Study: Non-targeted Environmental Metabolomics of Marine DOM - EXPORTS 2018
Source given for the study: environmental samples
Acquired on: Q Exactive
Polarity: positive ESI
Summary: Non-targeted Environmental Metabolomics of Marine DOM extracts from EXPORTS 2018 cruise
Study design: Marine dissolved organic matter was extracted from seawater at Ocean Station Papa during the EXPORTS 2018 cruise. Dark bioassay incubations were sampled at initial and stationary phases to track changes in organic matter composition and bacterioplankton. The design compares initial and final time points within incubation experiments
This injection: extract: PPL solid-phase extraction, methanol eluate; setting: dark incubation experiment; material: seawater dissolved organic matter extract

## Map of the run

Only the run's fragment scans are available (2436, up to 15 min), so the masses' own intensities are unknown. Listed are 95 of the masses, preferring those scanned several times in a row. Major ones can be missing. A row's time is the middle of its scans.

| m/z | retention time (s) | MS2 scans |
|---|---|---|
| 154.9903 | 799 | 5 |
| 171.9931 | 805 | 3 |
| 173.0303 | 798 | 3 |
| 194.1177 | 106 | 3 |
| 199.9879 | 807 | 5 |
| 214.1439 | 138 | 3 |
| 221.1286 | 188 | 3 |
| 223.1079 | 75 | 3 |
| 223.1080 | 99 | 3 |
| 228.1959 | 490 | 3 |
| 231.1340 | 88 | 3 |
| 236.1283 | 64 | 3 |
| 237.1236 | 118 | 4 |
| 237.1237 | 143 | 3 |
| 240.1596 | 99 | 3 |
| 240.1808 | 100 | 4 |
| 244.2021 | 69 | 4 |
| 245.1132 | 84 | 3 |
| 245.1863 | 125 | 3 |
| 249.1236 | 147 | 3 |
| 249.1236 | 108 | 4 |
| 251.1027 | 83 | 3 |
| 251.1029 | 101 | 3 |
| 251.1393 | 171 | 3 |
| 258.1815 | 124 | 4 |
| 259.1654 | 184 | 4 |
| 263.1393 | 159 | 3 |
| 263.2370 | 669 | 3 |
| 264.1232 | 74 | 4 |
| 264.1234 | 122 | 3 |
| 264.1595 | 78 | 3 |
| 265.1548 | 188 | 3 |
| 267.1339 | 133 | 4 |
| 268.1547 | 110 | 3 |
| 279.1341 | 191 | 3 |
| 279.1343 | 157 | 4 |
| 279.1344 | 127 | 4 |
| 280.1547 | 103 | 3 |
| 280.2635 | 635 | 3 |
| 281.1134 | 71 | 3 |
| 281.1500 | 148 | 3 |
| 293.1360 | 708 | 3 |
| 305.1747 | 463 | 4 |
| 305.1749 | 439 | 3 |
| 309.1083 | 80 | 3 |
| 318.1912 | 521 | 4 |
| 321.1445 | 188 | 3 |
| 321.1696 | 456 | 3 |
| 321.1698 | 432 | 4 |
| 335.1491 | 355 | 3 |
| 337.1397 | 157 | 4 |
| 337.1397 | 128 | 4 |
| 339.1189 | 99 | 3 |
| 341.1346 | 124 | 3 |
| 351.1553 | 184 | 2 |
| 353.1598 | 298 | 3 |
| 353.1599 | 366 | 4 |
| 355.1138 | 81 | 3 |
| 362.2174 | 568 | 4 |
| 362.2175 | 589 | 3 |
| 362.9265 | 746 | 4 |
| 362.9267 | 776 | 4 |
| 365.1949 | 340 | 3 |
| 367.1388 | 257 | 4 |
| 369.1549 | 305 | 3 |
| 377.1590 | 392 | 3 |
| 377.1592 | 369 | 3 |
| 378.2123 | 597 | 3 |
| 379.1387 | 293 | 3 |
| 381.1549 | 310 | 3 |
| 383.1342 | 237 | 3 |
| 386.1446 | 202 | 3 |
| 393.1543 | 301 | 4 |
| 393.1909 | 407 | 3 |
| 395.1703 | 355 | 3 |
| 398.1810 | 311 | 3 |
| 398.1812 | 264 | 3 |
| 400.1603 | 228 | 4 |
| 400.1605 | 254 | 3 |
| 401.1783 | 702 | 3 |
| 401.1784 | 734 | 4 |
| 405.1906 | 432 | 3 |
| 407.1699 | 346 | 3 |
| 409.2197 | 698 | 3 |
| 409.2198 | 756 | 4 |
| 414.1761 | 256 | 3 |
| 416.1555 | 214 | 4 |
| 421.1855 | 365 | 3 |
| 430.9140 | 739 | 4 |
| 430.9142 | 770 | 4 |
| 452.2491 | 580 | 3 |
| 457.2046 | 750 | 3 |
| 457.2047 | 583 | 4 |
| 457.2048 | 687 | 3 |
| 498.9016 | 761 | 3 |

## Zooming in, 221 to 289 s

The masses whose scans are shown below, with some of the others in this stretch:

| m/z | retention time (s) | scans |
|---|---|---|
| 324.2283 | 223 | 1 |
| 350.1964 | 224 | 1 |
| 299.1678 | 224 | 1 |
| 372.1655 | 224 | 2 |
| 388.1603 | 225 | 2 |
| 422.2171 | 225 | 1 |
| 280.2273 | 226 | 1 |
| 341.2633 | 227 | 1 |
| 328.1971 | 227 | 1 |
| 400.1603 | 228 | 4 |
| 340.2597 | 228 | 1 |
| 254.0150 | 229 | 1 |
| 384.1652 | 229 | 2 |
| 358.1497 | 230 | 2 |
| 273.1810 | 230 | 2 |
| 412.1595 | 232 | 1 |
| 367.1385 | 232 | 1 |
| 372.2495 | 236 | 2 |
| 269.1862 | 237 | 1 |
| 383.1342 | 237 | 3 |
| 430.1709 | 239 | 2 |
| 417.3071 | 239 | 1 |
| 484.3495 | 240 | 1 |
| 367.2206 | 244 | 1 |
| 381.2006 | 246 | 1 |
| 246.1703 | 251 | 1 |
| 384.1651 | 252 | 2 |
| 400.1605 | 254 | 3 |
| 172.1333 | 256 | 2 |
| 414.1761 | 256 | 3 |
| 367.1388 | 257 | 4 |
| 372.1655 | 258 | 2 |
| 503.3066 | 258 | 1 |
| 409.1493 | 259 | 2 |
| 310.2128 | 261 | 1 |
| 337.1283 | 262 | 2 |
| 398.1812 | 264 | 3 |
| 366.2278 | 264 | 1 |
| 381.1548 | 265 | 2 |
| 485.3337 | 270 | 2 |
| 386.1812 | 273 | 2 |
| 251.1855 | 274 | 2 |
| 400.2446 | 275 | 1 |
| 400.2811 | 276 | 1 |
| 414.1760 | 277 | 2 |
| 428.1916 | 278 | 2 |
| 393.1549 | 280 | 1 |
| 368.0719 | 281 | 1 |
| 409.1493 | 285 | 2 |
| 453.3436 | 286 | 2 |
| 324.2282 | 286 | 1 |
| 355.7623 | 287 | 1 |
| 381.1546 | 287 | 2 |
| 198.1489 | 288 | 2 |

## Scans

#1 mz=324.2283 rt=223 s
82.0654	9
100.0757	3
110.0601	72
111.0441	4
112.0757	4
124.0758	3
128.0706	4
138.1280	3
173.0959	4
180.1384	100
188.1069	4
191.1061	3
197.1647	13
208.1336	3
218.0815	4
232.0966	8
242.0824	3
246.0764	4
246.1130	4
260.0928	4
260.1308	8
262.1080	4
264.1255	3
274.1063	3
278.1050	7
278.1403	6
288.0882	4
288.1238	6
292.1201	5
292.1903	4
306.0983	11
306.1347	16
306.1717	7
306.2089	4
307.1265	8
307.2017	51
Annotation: Neutral losses: NH3 to 307.2017. Tentative formulas, best first: C17H30N3O3+ 0.98. If right, neutral C17H29N3O3, [M+H]+. If C17H30N3O3+: fragments: 307.2017 C17H27N2O3+, 197.1647 C11H21N2O+, 180.1384 C11H18NO+, 128.0706 C6H10NO2+, 110.0601 C6H8NO+, 82.0654 C5H8N+. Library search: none.

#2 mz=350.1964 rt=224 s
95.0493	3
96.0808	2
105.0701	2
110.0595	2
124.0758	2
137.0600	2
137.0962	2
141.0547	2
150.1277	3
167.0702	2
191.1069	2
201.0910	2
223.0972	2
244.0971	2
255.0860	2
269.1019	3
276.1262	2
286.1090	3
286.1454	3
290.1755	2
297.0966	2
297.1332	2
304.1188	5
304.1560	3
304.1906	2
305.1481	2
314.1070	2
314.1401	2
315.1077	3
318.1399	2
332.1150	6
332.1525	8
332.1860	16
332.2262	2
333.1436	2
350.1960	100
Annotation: Tentative composition C19H28NO5+. This scan alone may not settle the call.

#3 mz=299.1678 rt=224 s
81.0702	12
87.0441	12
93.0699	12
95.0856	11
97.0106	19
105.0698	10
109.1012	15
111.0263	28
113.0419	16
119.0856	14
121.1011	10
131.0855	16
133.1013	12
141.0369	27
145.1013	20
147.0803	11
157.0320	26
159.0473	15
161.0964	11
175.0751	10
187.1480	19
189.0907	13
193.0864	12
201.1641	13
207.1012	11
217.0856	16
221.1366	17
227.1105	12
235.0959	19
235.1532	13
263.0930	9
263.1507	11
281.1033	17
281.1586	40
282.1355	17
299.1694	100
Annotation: Fragments with one fitting formula: 133.1013 C10H13+, 121.1011 C9H13+, 119.0856 C9H11+, 109.1012 C8H13+, 105.0698 C8H9+, 95.0856 C7H11+, 93.0699 C7H9+, 87.0441 C4H7O2+, 81.0702 C6H9+. No confident formula. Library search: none.

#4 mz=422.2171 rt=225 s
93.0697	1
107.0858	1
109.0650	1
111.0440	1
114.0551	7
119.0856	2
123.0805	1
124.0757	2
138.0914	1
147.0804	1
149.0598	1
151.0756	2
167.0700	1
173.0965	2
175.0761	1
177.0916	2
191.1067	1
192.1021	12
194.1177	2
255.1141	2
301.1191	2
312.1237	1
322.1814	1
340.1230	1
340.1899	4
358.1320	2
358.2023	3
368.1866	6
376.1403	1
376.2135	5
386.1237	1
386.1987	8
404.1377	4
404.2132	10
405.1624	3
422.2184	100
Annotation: Tentative composition C22H32NO7+.
Peak assignments:
422.2184 precursor
368.1866 C22H26NO4+ (3 H2O lost)
358.2023 C21H28NO4+ (CH2O2 + H2O lost)
322.1814 C21H24NO2+
194.1177 C11H16NO2+
192.1021 C11H14NO2+
191.1067 C12H15O2+
177.0916 C11H13O2+
175.0761 C11H11O2+
173.0965 C12H13O+
167.0700 C9H11O3+
151.0756 C9H11O2+
149.0598 C9H9O2+
147.0804 C10H11O+
138.0914 C8H12NO+
124.0757 C7H10NO+
119.0856 C9H11+
114.0551 C5H8NO2+
111.0440 C6H7O2+
109.0650 C7H9O+
107.0858 C8H11+
93.0697 C7H9+

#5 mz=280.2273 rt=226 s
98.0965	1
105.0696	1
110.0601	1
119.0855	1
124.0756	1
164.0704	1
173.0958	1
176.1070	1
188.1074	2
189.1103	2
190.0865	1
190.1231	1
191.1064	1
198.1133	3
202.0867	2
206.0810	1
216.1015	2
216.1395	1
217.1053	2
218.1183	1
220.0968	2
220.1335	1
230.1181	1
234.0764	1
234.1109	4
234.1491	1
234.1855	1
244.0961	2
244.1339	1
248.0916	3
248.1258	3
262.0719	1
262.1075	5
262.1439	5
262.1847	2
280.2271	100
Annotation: Tentative composition C17H30NO2+. This spectrum alone may not be enough to confirm it.

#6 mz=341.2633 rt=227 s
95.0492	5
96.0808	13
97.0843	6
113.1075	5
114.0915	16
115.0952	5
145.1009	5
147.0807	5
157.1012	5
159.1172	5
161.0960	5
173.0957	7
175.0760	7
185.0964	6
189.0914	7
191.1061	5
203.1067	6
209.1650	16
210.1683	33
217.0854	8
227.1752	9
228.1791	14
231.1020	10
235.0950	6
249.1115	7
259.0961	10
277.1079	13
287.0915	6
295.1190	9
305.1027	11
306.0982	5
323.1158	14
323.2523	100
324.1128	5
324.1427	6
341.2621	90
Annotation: Tentative composition C18H34N3O3+. The selected precursor is its M+1 isotope peak.

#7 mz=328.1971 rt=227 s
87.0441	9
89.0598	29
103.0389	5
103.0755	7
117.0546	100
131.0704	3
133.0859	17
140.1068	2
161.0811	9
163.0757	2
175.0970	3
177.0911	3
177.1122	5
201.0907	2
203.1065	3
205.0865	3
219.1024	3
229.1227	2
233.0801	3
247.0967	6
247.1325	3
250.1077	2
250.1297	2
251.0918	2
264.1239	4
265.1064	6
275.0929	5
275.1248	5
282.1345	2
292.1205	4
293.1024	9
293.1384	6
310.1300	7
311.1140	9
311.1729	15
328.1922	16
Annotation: [M+NH4]+ of C13H26O8; a weak lead is COC(=O)COCCOCCOCCOCCOCCO or something close to it.
Peak assignments:
177.1122 C8H17O4+ (C5H13NO4 lost)
161.0811 C7H13O4+
133.0859 C6H13O3+ (C7H17NO5 lost)
117.0546 C5H9O3+
103.0755 C5H11O2+
103.0389 C4H7O3+
89.0598 C4H9O2+
87.0441 C4H7O2+
Structure candidates for C13H26O8 [M+NH4]+, most likely first:
COC(=O)COCCOCCOCCOCCOCCO, p=0.24
none of these, p=0.76

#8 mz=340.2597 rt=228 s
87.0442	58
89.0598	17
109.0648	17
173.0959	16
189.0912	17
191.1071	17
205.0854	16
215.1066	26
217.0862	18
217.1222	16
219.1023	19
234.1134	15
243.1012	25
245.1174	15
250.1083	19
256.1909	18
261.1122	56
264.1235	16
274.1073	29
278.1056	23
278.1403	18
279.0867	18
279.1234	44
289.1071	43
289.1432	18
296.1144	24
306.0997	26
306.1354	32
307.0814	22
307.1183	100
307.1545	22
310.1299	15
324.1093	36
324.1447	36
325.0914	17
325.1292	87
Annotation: Ion formula C18H34N3O3+; adduct and structure open. This scan alone may not settle the call. Some main peaks are unassigned, so the spectrum may be mixed.

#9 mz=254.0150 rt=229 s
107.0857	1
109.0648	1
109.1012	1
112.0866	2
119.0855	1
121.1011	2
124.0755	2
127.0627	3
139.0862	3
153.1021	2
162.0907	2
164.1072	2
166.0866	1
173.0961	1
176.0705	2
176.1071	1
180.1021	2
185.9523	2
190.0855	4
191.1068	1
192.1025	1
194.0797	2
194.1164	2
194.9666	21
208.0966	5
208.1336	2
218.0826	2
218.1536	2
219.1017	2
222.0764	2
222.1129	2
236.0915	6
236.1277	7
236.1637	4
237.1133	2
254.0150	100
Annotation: Neutral losses: C5H8 to 185.9523. No confident formula. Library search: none.

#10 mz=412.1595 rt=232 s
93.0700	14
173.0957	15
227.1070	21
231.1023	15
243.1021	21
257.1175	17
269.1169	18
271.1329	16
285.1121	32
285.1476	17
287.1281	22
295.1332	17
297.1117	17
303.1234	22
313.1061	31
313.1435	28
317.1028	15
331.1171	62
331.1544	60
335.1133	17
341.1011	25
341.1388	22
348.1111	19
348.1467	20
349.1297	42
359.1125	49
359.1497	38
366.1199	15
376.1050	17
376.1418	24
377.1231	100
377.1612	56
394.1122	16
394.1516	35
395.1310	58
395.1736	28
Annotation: C19H26NO9+; most likely C19H22O9 as [M+NH4]+. No structure assigned.

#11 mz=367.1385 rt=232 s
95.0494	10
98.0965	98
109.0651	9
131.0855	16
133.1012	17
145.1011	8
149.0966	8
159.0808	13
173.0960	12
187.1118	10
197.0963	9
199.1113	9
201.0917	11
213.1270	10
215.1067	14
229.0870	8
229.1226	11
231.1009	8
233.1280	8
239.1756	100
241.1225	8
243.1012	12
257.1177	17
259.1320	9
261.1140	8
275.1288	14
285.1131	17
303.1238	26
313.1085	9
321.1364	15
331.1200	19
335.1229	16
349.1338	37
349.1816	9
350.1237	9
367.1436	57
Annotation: Fragments with one fitting formula: 149.0966 C10H13O+, 145.1011 C11H13+, 133.1012 C10H13+, 131.0855 C10H11+, 109.0651 C7H9O+, 98.0965 C6H12N+, 95.0494 C6H7O+. No confident formula. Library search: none.

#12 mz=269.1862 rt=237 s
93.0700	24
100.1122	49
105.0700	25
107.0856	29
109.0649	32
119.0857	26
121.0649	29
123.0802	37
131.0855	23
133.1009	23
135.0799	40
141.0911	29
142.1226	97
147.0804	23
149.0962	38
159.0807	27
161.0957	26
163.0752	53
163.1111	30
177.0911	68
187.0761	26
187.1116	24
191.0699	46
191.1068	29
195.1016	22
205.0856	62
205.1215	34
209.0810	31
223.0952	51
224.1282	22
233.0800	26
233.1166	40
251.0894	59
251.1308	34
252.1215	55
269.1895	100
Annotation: Neutral losses: C2H7N to 224.1282. Fragments with one fitting formula: 161.0957 C11H13O+, 149.0962 C10H13O+, 142.1226 C8H16NO+, 141.0911 C8H13O2+, 133.1009 C10H13+, 131.0855 C10H11+, 121.0649 C8H9O+, 119.0857 C9H11+, 109.0649 C7H9O+, 107.0856 C8H11+, 105.0700 C8H9+, 100.1122 C6H14N+, 93.0700 C7H9+. No confident formula. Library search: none.

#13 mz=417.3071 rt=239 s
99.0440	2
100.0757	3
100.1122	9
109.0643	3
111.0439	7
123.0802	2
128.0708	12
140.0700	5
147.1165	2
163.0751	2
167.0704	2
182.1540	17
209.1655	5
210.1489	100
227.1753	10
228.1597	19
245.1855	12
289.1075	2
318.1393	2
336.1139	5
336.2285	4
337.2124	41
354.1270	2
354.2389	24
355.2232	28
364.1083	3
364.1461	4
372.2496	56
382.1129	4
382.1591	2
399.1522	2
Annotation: Neutral losses: C2H7N to 372.2496. Fragments with one fitting formula: 128.0708 C6H10NO2+, 111.0439 C6H7O2+, 100.1122 C6H14N+. Tentative formulas, best first: C20H41N4O5+ 0.19. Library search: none.

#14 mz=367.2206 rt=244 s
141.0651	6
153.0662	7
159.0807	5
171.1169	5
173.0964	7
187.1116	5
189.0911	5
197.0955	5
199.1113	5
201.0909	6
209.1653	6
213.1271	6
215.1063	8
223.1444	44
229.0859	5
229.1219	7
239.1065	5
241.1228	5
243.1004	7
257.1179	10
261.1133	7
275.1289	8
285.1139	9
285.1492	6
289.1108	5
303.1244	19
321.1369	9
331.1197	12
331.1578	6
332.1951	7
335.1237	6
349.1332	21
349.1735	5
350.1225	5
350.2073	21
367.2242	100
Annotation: Fragments with one fitting formula: 171.1169 C13H15+, 153.0662 C7H9N2O2+. No confident formula. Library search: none.

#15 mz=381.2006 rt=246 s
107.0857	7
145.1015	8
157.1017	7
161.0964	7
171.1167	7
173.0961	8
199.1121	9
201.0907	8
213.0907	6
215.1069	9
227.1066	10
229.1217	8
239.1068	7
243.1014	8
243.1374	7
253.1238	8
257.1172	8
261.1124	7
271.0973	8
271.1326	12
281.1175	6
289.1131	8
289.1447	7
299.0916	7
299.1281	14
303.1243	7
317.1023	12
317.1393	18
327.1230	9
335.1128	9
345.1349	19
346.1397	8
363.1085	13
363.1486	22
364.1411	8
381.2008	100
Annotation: Ion formula C17H30N2NaO6+; adduct and structure open. This ion alone may not settle the call.

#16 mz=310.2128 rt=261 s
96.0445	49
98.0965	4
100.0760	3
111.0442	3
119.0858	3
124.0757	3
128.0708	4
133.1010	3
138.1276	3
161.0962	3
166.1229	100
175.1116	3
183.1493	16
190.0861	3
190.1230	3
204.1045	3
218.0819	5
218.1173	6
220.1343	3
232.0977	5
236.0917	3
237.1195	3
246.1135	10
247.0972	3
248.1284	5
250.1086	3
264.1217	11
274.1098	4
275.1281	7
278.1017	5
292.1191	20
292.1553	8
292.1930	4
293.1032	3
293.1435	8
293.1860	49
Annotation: Neutral losses: NH3 to 293.1860. Tentative formulas, best first: C16H28N3O3+ 0.93. If right, neutral C16H27N3O3, [M+H]+. If C16H28N3O3+: peaks explained: 293.1860 C16H25N2O3+, 218.1173 C13H16NO2+, 183.1493 C10H19N2O+, 166.1229 C10H16NO+, 96.0445 C5H6NO+. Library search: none.

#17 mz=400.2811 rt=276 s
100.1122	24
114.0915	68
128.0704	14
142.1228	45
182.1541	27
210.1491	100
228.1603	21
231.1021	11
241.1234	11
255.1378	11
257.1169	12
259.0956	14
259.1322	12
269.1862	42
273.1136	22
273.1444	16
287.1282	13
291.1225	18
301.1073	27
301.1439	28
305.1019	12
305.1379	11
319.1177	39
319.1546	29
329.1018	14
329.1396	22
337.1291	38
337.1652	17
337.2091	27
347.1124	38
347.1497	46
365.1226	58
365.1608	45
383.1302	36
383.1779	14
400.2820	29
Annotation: Fragments with one fitting formula: 142.1228 C8H16NO+, 128.0704 C6H10NO2+, 114.0915 C6H12NO+, 100.1122 C6H14N+. No confident formula. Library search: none.

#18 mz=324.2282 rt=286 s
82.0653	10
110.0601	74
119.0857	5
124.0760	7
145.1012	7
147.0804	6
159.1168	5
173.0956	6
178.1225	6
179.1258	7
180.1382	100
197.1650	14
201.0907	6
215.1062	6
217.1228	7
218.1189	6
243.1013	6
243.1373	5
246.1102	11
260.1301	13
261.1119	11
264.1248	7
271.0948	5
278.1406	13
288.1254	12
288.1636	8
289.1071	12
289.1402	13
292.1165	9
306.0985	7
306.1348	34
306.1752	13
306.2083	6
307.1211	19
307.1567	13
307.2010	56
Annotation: Ion formula C17H30N3O3+; adduct and structure open. This scan alone may not settle the call.
Peak assignments:
307.2010 C17H27N2O3+ (NH3 lost)
217.1228 C14H17O2+
197.1650 C11H21N2O+ (C6H9NO2 lost)
180.1382 C11H18NO+ (C6H12N2O2 lost)
178.1225 C11H16NO+ (C6H14N2O2 lost)
173.0956 C12H13O+
159.1168 C12H15+ (C5H15N3O3 lost)
147.0804 C10H11O+ (C7H19N3O2 lost)
145.1012 C11H13+ (C6H17N3O3 lost)
124.0760 C7H10NO+
119.0857 C9H11+
110.0601 C6H8NO+
82.0653 C5H8N+

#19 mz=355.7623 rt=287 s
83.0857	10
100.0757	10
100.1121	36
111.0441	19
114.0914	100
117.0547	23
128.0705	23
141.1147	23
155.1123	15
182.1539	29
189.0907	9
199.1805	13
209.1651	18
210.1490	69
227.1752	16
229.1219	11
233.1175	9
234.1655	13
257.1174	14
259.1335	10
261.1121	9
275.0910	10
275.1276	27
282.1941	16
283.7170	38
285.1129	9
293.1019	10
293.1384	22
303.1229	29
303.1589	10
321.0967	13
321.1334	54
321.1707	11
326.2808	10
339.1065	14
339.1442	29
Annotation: Fragments with one fitting formula: 128.0705 C6H10NO2+, 117.0547 C5H9O3+, 114.0914 C6H12NO+, 111.0441 C6H7O2+, 100.1121 C6H14N+, 100.0757 C5H10NO+, 83.0857 C6H11+. No confident formula. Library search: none.

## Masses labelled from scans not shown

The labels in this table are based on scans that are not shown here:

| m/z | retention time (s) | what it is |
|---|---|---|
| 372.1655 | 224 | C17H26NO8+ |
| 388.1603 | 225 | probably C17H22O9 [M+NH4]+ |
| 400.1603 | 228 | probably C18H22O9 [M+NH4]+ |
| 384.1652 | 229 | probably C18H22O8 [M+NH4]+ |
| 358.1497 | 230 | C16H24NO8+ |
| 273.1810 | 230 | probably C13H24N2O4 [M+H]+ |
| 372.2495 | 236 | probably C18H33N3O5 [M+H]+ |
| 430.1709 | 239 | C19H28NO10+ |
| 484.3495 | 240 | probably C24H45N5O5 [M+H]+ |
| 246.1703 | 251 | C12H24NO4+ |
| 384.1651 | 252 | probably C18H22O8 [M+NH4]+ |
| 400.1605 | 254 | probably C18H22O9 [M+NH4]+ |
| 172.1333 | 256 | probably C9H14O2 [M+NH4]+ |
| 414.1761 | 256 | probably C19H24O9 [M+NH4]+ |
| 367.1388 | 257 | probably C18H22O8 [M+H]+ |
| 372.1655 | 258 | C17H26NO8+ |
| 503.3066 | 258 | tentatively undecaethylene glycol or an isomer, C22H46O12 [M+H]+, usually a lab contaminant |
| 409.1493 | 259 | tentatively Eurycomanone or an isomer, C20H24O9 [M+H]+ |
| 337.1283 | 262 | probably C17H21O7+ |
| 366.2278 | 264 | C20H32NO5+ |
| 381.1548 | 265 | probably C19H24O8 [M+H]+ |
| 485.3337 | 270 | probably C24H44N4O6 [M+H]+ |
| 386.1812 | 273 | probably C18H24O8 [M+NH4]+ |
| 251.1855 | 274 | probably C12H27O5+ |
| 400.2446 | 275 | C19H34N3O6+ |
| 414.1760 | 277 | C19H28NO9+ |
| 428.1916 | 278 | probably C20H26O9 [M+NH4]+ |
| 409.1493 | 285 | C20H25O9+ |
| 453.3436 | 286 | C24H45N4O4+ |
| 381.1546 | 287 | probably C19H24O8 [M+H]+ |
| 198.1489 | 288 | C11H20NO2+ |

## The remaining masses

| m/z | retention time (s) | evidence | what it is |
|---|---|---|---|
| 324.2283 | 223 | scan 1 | no label |
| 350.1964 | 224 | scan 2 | tentatively C19H28NO5+ |
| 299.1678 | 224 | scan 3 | no label |
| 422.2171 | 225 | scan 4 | tentatively C22H32NO7+ |
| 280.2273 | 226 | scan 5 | tentatively C17H30NO2+ |
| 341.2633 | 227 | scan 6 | perhaps an isotope peak of C18H34N3O3+ |
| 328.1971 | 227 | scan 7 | tentatively COC(=O)COCCOCCOCCOCCOCCO or an isomer, C13H26O8 [M+NH4]+, usually a lab contaminant |
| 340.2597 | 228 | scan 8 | probably C18H34N3O3+ (the spectrum may be mixed) |
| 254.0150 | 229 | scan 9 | no label |
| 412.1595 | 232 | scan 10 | probably C19H22O9 [M+NH4]+ |
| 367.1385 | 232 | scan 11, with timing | probably [M+H]+ of the molecule that gives 384.1652 (C18H22O8) |
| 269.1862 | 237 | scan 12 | no label |
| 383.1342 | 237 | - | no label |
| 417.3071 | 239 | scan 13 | no label |
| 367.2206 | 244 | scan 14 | no label |
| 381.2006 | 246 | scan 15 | probably C17H30N2NaO6+ |
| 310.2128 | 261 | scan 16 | no label |
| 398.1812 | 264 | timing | probably [M+NH4]+ of the molecule that gives 381.1548 (C19H24O8) |
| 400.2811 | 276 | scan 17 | no label |
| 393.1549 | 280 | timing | probably [M+H-H2O]+ of the molecule that gives 428.1916 (C20H26O9) |
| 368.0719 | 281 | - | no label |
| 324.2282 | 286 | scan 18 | probably C17H30N3O3+ |
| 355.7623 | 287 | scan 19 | no label |

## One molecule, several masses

- At 229 s, 2 masses probably come from one molecule, C18H22O8: 384.1652 [M+NH4]+ and 367.1385 [M+H]+.
- At 265 s, 2 masses probably come from one molecule, C19H24O8: 381.1548 [M+H]+ and 398.1812 [M+NH4]+.
- At 278 s, 2 masses probably come from one molecule, C20H26O9: 428.1916 [M+NH4]+ and 393.1549 [M+H-H2O]+.